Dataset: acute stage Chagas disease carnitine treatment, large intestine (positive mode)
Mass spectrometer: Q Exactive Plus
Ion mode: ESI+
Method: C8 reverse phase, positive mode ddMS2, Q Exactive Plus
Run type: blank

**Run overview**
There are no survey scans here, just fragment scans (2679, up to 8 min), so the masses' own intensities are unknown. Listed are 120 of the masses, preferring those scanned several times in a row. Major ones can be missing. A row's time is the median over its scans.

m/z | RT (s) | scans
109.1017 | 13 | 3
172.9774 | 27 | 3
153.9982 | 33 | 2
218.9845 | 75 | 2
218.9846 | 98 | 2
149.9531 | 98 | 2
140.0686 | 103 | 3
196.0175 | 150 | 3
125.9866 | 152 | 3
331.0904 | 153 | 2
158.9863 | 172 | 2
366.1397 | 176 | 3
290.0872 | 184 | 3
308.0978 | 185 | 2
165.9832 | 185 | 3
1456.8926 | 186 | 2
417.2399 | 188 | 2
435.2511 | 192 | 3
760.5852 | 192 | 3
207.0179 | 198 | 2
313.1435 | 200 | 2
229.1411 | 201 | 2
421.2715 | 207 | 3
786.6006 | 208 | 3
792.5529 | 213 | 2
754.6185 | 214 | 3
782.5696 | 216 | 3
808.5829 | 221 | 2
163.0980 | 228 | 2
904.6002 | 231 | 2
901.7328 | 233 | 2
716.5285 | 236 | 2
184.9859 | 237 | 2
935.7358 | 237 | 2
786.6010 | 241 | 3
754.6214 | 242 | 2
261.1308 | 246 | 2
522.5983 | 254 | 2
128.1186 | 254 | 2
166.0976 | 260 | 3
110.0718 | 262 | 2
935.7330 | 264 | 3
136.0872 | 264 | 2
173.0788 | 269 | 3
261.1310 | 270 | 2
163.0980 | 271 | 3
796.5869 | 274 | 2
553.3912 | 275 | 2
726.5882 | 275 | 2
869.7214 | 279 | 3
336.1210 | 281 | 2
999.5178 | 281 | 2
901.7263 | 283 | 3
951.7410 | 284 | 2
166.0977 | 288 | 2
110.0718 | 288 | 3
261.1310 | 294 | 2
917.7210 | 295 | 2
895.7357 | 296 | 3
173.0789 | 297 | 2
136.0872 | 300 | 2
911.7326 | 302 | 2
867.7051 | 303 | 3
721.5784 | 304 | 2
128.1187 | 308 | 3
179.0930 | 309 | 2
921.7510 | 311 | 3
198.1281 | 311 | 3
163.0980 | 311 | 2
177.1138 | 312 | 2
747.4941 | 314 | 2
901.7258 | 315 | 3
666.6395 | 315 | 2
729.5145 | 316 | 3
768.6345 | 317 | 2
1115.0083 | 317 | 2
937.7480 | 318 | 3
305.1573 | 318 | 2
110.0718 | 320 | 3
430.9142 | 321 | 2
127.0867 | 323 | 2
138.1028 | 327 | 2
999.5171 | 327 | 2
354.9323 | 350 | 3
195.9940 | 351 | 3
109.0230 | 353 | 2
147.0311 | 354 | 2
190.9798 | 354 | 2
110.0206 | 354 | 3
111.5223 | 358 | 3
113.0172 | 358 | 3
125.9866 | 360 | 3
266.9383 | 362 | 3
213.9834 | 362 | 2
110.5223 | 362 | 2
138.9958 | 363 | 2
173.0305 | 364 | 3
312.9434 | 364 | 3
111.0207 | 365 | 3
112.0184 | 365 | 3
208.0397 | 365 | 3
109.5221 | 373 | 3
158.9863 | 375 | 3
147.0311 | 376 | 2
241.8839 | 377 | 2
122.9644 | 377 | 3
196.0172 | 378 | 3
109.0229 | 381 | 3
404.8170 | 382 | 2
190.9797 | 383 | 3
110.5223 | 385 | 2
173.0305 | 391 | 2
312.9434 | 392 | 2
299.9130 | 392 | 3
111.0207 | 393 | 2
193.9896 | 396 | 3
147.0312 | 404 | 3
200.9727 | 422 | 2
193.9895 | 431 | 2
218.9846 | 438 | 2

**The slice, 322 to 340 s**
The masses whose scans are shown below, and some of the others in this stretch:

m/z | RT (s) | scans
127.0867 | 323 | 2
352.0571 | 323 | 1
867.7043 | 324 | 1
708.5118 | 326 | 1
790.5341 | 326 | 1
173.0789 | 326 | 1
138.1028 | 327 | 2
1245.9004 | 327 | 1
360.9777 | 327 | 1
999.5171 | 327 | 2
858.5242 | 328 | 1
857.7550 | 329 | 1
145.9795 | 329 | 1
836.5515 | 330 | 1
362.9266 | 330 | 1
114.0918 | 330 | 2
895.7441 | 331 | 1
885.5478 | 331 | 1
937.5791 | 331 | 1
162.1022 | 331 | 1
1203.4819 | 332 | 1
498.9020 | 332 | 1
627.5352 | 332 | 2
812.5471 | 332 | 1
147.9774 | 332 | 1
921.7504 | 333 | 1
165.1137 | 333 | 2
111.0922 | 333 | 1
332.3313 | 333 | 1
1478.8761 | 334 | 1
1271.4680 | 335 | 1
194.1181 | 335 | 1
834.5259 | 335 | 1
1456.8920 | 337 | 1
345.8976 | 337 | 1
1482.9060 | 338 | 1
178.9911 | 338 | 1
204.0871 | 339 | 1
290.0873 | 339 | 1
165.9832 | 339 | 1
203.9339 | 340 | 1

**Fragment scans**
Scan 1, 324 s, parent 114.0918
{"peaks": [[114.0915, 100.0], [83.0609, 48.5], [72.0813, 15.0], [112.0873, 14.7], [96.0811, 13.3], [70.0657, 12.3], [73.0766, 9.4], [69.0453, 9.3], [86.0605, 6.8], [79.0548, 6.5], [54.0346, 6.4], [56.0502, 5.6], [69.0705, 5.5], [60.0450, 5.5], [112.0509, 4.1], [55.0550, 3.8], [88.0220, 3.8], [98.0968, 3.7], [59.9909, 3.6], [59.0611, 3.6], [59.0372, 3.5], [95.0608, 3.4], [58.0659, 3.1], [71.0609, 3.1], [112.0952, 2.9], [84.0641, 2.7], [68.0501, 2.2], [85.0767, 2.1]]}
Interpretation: Ion C6H12NO+, likely [M+H]+ of C6H11NO; structure open.

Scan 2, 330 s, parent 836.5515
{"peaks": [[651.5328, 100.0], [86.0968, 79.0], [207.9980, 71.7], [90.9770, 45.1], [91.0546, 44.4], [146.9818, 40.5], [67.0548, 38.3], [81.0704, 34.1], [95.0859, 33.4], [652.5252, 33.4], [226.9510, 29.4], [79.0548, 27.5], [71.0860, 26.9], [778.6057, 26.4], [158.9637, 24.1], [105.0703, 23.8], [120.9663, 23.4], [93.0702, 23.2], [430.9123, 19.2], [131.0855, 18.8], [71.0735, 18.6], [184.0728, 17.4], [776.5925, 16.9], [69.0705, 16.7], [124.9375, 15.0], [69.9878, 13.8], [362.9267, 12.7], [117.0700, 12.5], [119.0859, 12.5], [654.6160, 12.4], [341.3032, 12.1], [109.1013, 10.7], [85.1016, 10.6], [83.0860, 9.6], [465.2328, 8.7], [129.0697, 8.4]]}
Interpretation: Small ions: 131.0855 C10H11+, 129.0697 C10H9+, 119.0859 C9H11+, 117.0700 C9H9+, 109.1013 C8H13+, 105.0703 C8H9+, 95.0859 C7H11+, 93.0702 C7H9+, 91.0546 C7H7+, 86.0968 C5H12N+, 85.1016 C6H13+, 83.0860 C6H11+, 81.0704 C6H9+, 79.0548 C6H7+, 71.0860 C5H11+, 69.0705 C5H9+, 67.0548 C5H7+. Possible markers: 91.0546 (benzyl or tropylium).

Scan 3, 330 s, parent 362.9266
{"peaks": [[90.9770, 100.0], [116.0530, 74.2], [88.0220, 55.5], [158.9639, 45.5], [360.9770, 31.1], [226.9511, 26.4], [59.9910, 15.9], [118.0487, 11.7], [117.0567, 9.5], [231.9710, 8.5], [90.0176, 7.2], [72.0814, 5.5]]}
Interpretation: Likely salt cluster ion.

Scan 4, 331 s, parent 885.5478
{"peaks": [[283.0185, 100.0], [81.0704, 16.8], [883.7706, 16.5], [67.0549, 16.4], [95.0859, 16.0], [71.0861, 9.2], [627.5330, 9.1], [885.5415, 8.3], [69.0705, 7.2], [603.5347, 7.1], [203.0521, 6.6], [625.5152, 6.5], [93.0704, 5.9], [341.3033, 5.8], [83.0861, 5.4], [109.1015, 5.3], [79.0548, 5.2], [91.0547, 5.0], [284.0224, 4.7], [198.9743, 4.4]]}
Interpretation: Ion C45H83NaO13P+, likely [M+Na]+ of C45H83O13P; structure open. Class: Glycerophospholipids.
Annotated peaks:
67.0549 = C5H7+
69.0705 = C5H9+
71.0861 = C5H11+
79.0548 = C6H7+
81.0704 = C6H9+
83.0861 = C6H11+
91.0547 = C7H7+
93.0704 = C7H9+
95.0859 = C7H11+
109.1015 = C8H13+
203.0521 = C6H12NaO6+
283.0185 = C6H13NaO9P+
627.5330 = C39H72NaO4+
885.5415 = C45H83NaO13P+ (precursor)

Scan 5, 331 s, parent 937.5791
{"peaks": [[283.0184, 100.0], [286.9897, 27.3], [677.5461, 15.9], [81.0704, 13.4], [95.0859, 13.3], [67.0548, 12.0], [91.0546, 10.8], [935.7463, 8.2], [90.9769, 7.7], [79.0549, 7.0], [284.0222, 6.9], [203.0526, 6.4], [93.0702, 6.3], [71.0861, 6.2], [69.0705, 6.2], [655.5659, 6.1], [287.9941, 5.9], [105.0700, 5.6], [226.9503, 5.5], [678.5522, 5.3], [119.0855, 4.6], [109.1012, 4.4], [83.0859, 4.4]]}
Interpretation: Probably PI 40:4, C49H87O13P, as [M+Na]+.
Annotated peaks:
67.0548 = C5H7+
69.0705 = C5H9+
71.0861 = C5H11+
79.0549 = C6H7+
81.0704 = C6H9+
83.0859 = C6H11+
91.0546 = C7H7+
93.0702 = C7H9+
95.0859 = C7H11+
105.0700 = C8H9+
109.1012 = C8H13+
119.0855 = C9H11+
203.0526 = C6H12NaO6+
283.0184 = C6H13NaO9P+

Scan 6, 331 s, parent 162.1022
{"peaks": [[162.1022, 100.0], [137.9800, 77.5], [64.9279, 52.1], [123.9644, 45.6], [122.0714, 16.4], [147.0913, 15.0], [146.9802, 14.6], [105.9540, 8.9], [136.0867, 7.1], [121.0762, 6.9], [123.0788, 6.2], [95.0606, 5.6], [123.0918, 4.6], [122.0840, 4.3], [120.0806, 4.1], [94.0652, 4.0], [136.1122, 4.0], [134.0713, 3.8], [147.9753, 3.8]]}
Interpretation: Ion formula probably C9H12N3+. The call may need more than this one scan.

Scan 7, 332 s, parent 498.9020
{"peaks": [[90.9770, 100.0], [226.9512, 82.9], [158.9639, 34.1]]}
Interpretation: Likely salt cluster ion.

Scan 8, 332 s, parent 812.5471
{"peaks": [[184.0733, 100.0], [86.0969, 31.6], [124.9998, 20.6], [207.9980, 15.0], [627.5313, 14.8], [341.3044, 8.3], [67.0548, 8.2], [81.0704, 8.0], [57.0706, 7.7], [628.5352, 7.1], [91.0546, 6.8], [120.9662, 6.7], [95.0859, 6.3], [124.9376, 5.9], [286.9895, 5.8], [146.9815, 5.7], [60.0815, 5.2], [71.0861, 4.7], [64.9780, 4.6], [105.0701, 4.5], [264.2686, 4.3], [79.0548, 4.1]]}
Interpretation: The ion is C44H79NO10P+. Class: Glycerophospholipids.
Annotated peaks:
57.0706 = C4H9+
60.0815 = C3H10N+
67.0548 = C5H7+
71.0861 = C5H11+
79.0548 = C6H7+
81.0704 = C6H9+
86.0969 = C5H12N+
91.0546 = C7H7+
95.0859 = C7H11+
105.0701 = C8H9+
124.9998 = C2H6O4P+
184.0733 = C5H15NO4P+
264.2686 = C18H34N+
341.3044 = C21H41O3+

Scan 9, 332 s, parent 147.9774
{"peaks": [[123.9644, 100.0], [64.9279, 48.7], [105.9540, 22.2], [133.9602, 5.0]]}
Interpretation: Likely inorganic or metal-containing ion.

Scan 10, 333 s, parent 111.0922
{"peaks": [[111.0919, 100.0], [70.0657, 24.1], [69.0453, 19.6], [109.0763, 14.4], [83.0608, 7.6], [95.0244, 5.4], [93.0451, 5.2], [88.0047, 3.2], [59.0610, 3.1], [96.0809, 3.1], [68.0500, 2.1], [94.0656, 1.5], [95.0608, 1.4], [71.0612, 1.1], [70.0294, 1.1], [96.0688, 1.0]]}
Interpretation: The ion is C6H11N2+.
Annotated peaks:
59.0610 = C2H7N2+
68.0500 = C4H6N+
69.0453 = C3H5N2+
70.0657 = C4H8N+
71.0612 = C3H7N2+
83.0608 = C4H7N2+
94.0656 = C6H8N+
95.0608 = C5H7N2+
111.0919 = C6H11N2+ (precursor)

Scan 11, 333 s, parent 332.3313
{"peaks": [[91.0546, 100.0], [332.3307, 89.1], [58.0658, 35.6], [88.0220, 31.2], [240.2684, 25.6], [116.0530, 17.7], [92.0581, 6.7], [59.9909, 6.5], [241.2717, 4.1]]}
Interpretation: [M]+ of C23H42N; probably Benzyl-dimethyl-tetradecylammonium, CCCCCCCCCCCCCC[N+](C)(C)Cc1ccccc1 or a near isomer. Class: Benzene and substituted derivatives.
Annotated peaks:
58.0658 = C3H8N+
91.0546 = C7H7+
240.2684 = C16H34N+
332.3307 = C23H42N+ (precursor)

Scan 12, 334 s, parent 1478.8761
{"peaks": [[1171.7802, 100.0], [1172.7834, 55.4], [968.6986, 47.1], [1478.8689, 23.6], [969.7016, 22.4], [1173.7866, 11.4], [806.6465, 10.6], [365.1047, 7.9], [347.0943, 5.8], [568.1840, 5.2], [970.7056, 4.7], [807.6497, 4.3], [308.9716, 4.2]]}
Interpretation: Tentatively CCCCCCCCCCCCCC=CC(O)C(COC1OC(CO)C(OC2OC(CO)C(OC3OC(CO)C(O)C(O)C3NC(C)=O)C(OC3(C(=O)O)CC(O)C(NC(=O)CO)C(C(O)C(O)CO)O3)C2O)C(O)C1O)NC(=O)CCCCCCCCCCCCCCCCCCCCC or a related isomer (C71H129N3O27, [M+Na]+). Another ion of the same compound would help confirm this.

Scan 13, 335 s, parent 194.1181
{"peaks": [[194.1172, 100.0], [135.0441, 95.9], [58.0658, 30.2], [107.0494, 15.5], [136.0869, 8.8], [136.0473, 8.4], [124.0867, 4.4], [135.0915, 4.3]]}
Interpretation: Ion C11H16NO2+, likely [M+H]+ of C11H15NO2; structure open. A better scan would help confirm this.
Annotated peaks:
58.0658 = C3H8N+
107.0494 = C7H7O+
135.0441 = C8H7O2+
194.1172 = C11H16NO2+ (precursor)

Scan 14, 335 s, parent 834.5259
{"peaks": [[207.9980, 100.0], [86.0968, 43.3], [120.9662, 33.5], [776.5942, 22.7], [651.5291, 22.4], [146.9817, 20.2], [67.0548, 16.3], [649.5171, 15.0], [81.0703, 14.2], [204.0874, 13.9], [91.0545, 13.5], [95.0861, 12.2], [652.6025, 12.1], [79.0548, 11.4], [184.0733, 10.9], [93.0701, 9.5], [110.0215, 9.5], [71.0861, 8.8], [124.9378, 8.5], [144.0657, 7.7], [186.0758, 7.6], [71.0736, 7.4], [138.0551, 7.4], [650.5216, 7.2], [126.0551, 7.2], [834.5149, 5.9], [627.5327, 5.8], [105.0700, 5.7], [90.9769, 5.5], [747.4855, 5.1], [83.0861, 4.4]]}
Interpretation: The ion is C44H78NNaO10P+. Class: Glycerophospholipids. Another ion of the same compound would help confirm this.
Annotated peaks:
67.0548 = C5H7+
71.0861 = C5H11+
79.0548 = C6H7+
81.0703 = C6H9+
83.0861 = C6H11+
86.0968 = C5H12N+
91.0545 = C7H7+
93.0701 = C7H9+
95.0861 = C7H11+
105.0700 = C8H9+
110.0215 = C3H5NNaO2+
126.0551 = C6H8NO2+
138.0551 = C7H8NO2+
144.0657 = C6H10NO3+
146.9817 = C2H5NaO4P+
186.0758 = C8H12NO4+
204.0874 = C8H14NO5+
207.9980 = C3H8NNaO6P+
627.5327 = C39H72NaO4+

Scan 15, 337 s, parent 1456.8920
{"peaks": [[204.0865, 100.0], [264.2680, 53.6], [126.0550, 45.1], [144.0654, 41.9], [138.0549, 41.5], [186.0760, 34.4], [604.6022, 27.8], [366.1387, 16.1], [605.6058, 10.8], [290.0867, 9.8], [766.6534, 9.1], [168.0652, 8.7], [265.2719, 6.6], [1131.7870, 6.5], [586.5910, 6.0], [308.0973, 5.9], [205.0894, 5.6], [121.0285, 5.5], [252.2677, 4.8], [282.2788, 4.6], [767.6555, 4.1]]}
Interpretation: Appears at about the same time as scan 12, and the two masses fit one molecule, C71H129N3O27, as [M+Na]+ there and [M+H]+ here. Tentatively CCCCCCCCCCCCCC=CC(O)C(COC1OC(CO)C(OC2OC(CO)C(OC3OC(CO)C(O)C(O)C3NC(C)=O)C(OC3(C(=O)O)CC(O)C(NC(=O)CO)C(C(O)C(O)CO)O3)C2O)C(O)C1O)NC(=O)CCCCCCCCCCCCCCCCCCCCC or a related isomer (C71H129N3O27, [M+H]+). Class: Sphingolipids.
Annotated peaks:
121.0285 = C7H5O2+
126.0550 = C6H8NO2+
138.0549 = C7H8NO2+
144.0654 = C6H10NO3+
168.0652 = C8H10NO3+
186.0760 = C8H12NO4+
204.0865 = C8H14NO5+
264.2680 = C18H34N+
282.2788 = C18H36NO+
290.0867 = C11H16NO8+
308.0973 = C11H18NO9+
366.1387 = C14H24NO10+
Chance of each structure for C71H129N3O27 [M+H]+:
CCCCCCCCCCCCCC=CC(O)C(COC1OC(CO)C(OC2OC(CO)C(OC3OC(CO)C(O)C(O)C3NC(C)=O)C(OC3(C(=O)O)CC(O)C(NC(=O)CO)C(C(O)C(O)CO)O3)C2O)C(O)C1O)NC(=O)CCCCCCCCCCCCCCCCCCCCC, p=0.27
not listed, p=0.73

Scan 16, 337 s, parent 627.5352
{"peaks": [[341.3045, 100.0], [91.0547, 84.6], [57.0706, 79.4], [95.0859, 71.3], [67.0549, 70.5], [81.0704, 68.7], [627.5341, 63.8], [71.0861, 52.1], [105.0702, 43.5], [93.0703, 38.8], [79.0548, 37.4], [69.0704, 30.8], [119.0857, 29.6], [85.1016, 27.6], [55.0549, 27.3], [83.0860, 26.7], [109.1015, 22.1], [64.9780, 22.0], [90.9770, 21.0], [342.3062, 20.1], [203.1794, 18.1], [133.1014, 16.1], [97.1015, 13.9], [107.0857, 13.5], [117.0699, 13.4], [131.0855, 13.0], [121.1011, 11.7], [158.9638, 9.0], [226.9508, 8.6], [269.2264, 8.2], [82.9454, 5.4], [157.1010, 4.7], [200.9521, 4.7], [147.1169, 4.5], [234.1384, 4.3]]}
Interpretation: Ion formula probably C41H71O4+.
Annotated peaks:
55.0549 = C4H7+
57.0706 = C4H9+
67.0549 = C5H7+
69.0704 = C5H9+
71.0861 = C5H11+
79.0548 = C6H7+
81.0704 = C6H9+
83.0860 = C6H11+
85.1016 = C6H13+
91.0547 = C7H7+
93.0703 = C7H9+
95.0859 = C7H11+
97.1015 = C7H13+
105.0702 = C8H9+
107.0857 = C8H11+
109.1015 = C8H13+
117.0699 = C9H9+
119.0857 = C9H11+
121.1011 = C9H13+
131.0855 = C10H11+
133.1014 = C10H13+
147.1169 = C11H15+
157.1010 = C12H13+
203.1794 = C15H23+
269.2264 = C20H29+
341.3045 = C21H41O3+
627.5341 = C41H71O4+ (precursor)

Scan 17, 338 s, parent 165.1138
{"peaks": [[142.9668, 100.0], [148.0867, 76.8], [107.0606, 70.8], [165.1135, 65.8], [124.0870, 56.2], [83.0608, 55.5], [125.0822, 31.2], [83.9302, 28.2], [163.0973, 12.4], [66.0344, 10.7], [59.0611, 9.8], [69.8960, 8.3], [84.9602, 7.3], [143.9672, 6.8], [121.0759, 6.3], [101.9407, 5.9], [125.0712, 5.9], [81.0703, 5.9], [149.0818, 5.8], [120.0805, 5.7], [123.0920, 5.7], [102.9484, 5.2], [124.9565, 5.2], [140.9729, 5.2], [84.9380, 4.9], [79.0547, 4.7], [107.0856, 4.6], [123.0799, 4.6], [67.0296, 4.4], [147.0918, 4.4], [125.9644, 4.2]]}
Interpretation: The ion is C8H13N4+.
Annotated peaks:
59.0611 = C2H7N2+
66.0344 = C4H4N+
67.0296 = C3H3N2+
79.0547 = C6H7+
81.0703 = C6H9+
83.0608 = C4H7N2+
107.0606 = C6H7N2+
121.0759 = C7H9N2+
123.0920 = C7H11N2+
124.0870 = C6H10N3+
125.0822 = C5H9N4+
148.0867 = C8H10N3+
149.0818 = C7H9N4+
165.1135 = C8H13N4+ (precursor)

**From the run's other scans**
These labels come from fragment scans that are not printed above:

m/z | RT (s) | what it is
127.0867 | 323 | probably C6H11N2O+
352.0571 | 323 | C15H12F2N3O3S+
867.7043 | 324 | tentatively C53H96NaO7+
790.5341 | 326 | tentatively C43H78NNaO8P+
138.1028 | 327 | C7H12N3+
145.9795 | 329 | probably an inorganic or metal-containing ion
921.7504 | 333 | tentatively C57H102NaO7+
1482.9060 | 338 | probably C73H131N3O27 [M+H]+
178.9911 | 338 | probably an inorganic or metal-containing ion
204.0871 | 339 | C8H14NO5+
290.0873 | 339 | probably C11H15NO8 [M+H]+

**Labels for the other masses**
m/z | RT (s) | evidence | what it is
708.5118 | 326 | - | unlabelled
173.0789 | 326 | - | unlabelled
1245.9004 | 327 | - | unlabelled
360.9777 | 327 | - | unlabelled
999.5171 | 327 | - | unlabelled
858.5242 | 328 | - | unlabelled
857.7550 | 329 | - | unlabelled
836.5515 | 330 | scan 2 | unlabelled
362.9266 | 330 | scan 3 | probably a salt cluster ion
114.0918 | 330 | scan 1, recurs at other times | probably C6H11NO [M+H]+ (perhaps background, or a peak's tail)
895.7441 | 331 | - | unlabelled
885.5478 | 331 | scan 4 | probably C45H83O13P [M+Na]+
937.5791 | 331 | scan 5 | likely PI 40:4, C49H87O13P [M+Na]+
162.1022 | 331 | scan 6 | tentatively C9H12N3+
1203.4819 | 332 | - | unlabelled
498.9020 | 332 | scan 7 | probably a salt cluster ion
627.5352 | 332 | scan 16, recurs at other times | tentatively C41H71O4+ (perhaps background, or a peak's tail)
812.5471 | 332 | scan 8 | C44H79NO10P+
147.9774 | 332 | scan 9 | probably an inorganic or metal-containing ion
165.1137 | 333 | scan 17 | C8H13N4+
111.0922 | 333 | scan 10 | C6H11N2+
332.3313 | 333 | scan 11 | likely Benzyl-dimethyl-tetradecylammonium or an isomer, C23H42N [M]+, usually a lab contaminant
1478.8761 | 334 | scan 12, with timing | probably [M+Na]+ of the molecule that gives 1456.8920 (C71H129N3O27)
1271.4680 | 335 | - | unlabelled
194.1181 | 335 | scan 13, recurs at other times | probably C11H15NO2 [M+H]+ (perhaps background, or a peak's tail)
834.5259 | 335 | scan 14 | probably C44H78NNaO10P+
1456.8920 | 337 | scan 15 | tentatively CCCCCCCCCCCCCC=CC(O)C(COC1OC(CO)C(OC2OC(CO)C(OC3OC(CO)C(O)C(O)C3NC(C)=O)C(OC3(C(=O)O)CC(O)C(NC(=O)CO)C(C(O)C(O)CO)O3)C2O)C(O)C1O)NC(=O)CCCCCCCCCCCCCCCCCCCCC or an isomer, C71H129N3O27 [M+H]+
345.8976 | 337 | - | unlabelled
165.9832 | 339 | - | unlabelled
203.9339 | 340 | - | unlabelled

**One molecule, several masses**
- At 337 s, 2 masses probably come from one molecule, tentatively CCCCCCCCCCCCCC=CC(O)C(COC1OC(CO)C(OC2OC(CO)C(OC3OC(CO)C(O)C(O)C3NC(C)=O)C(OC3(C(=O)O)CC(O)C(NC(=O)CO)C(C(O)C(O)CO)O3)C2O)C(O)C1O)NC(=O)CCCCCCCCCCCCCCCCCCCCC or an isomer (C71H129N3O27): 1456.8920 [M+H]+ and 1478.8761 [M+Na]+.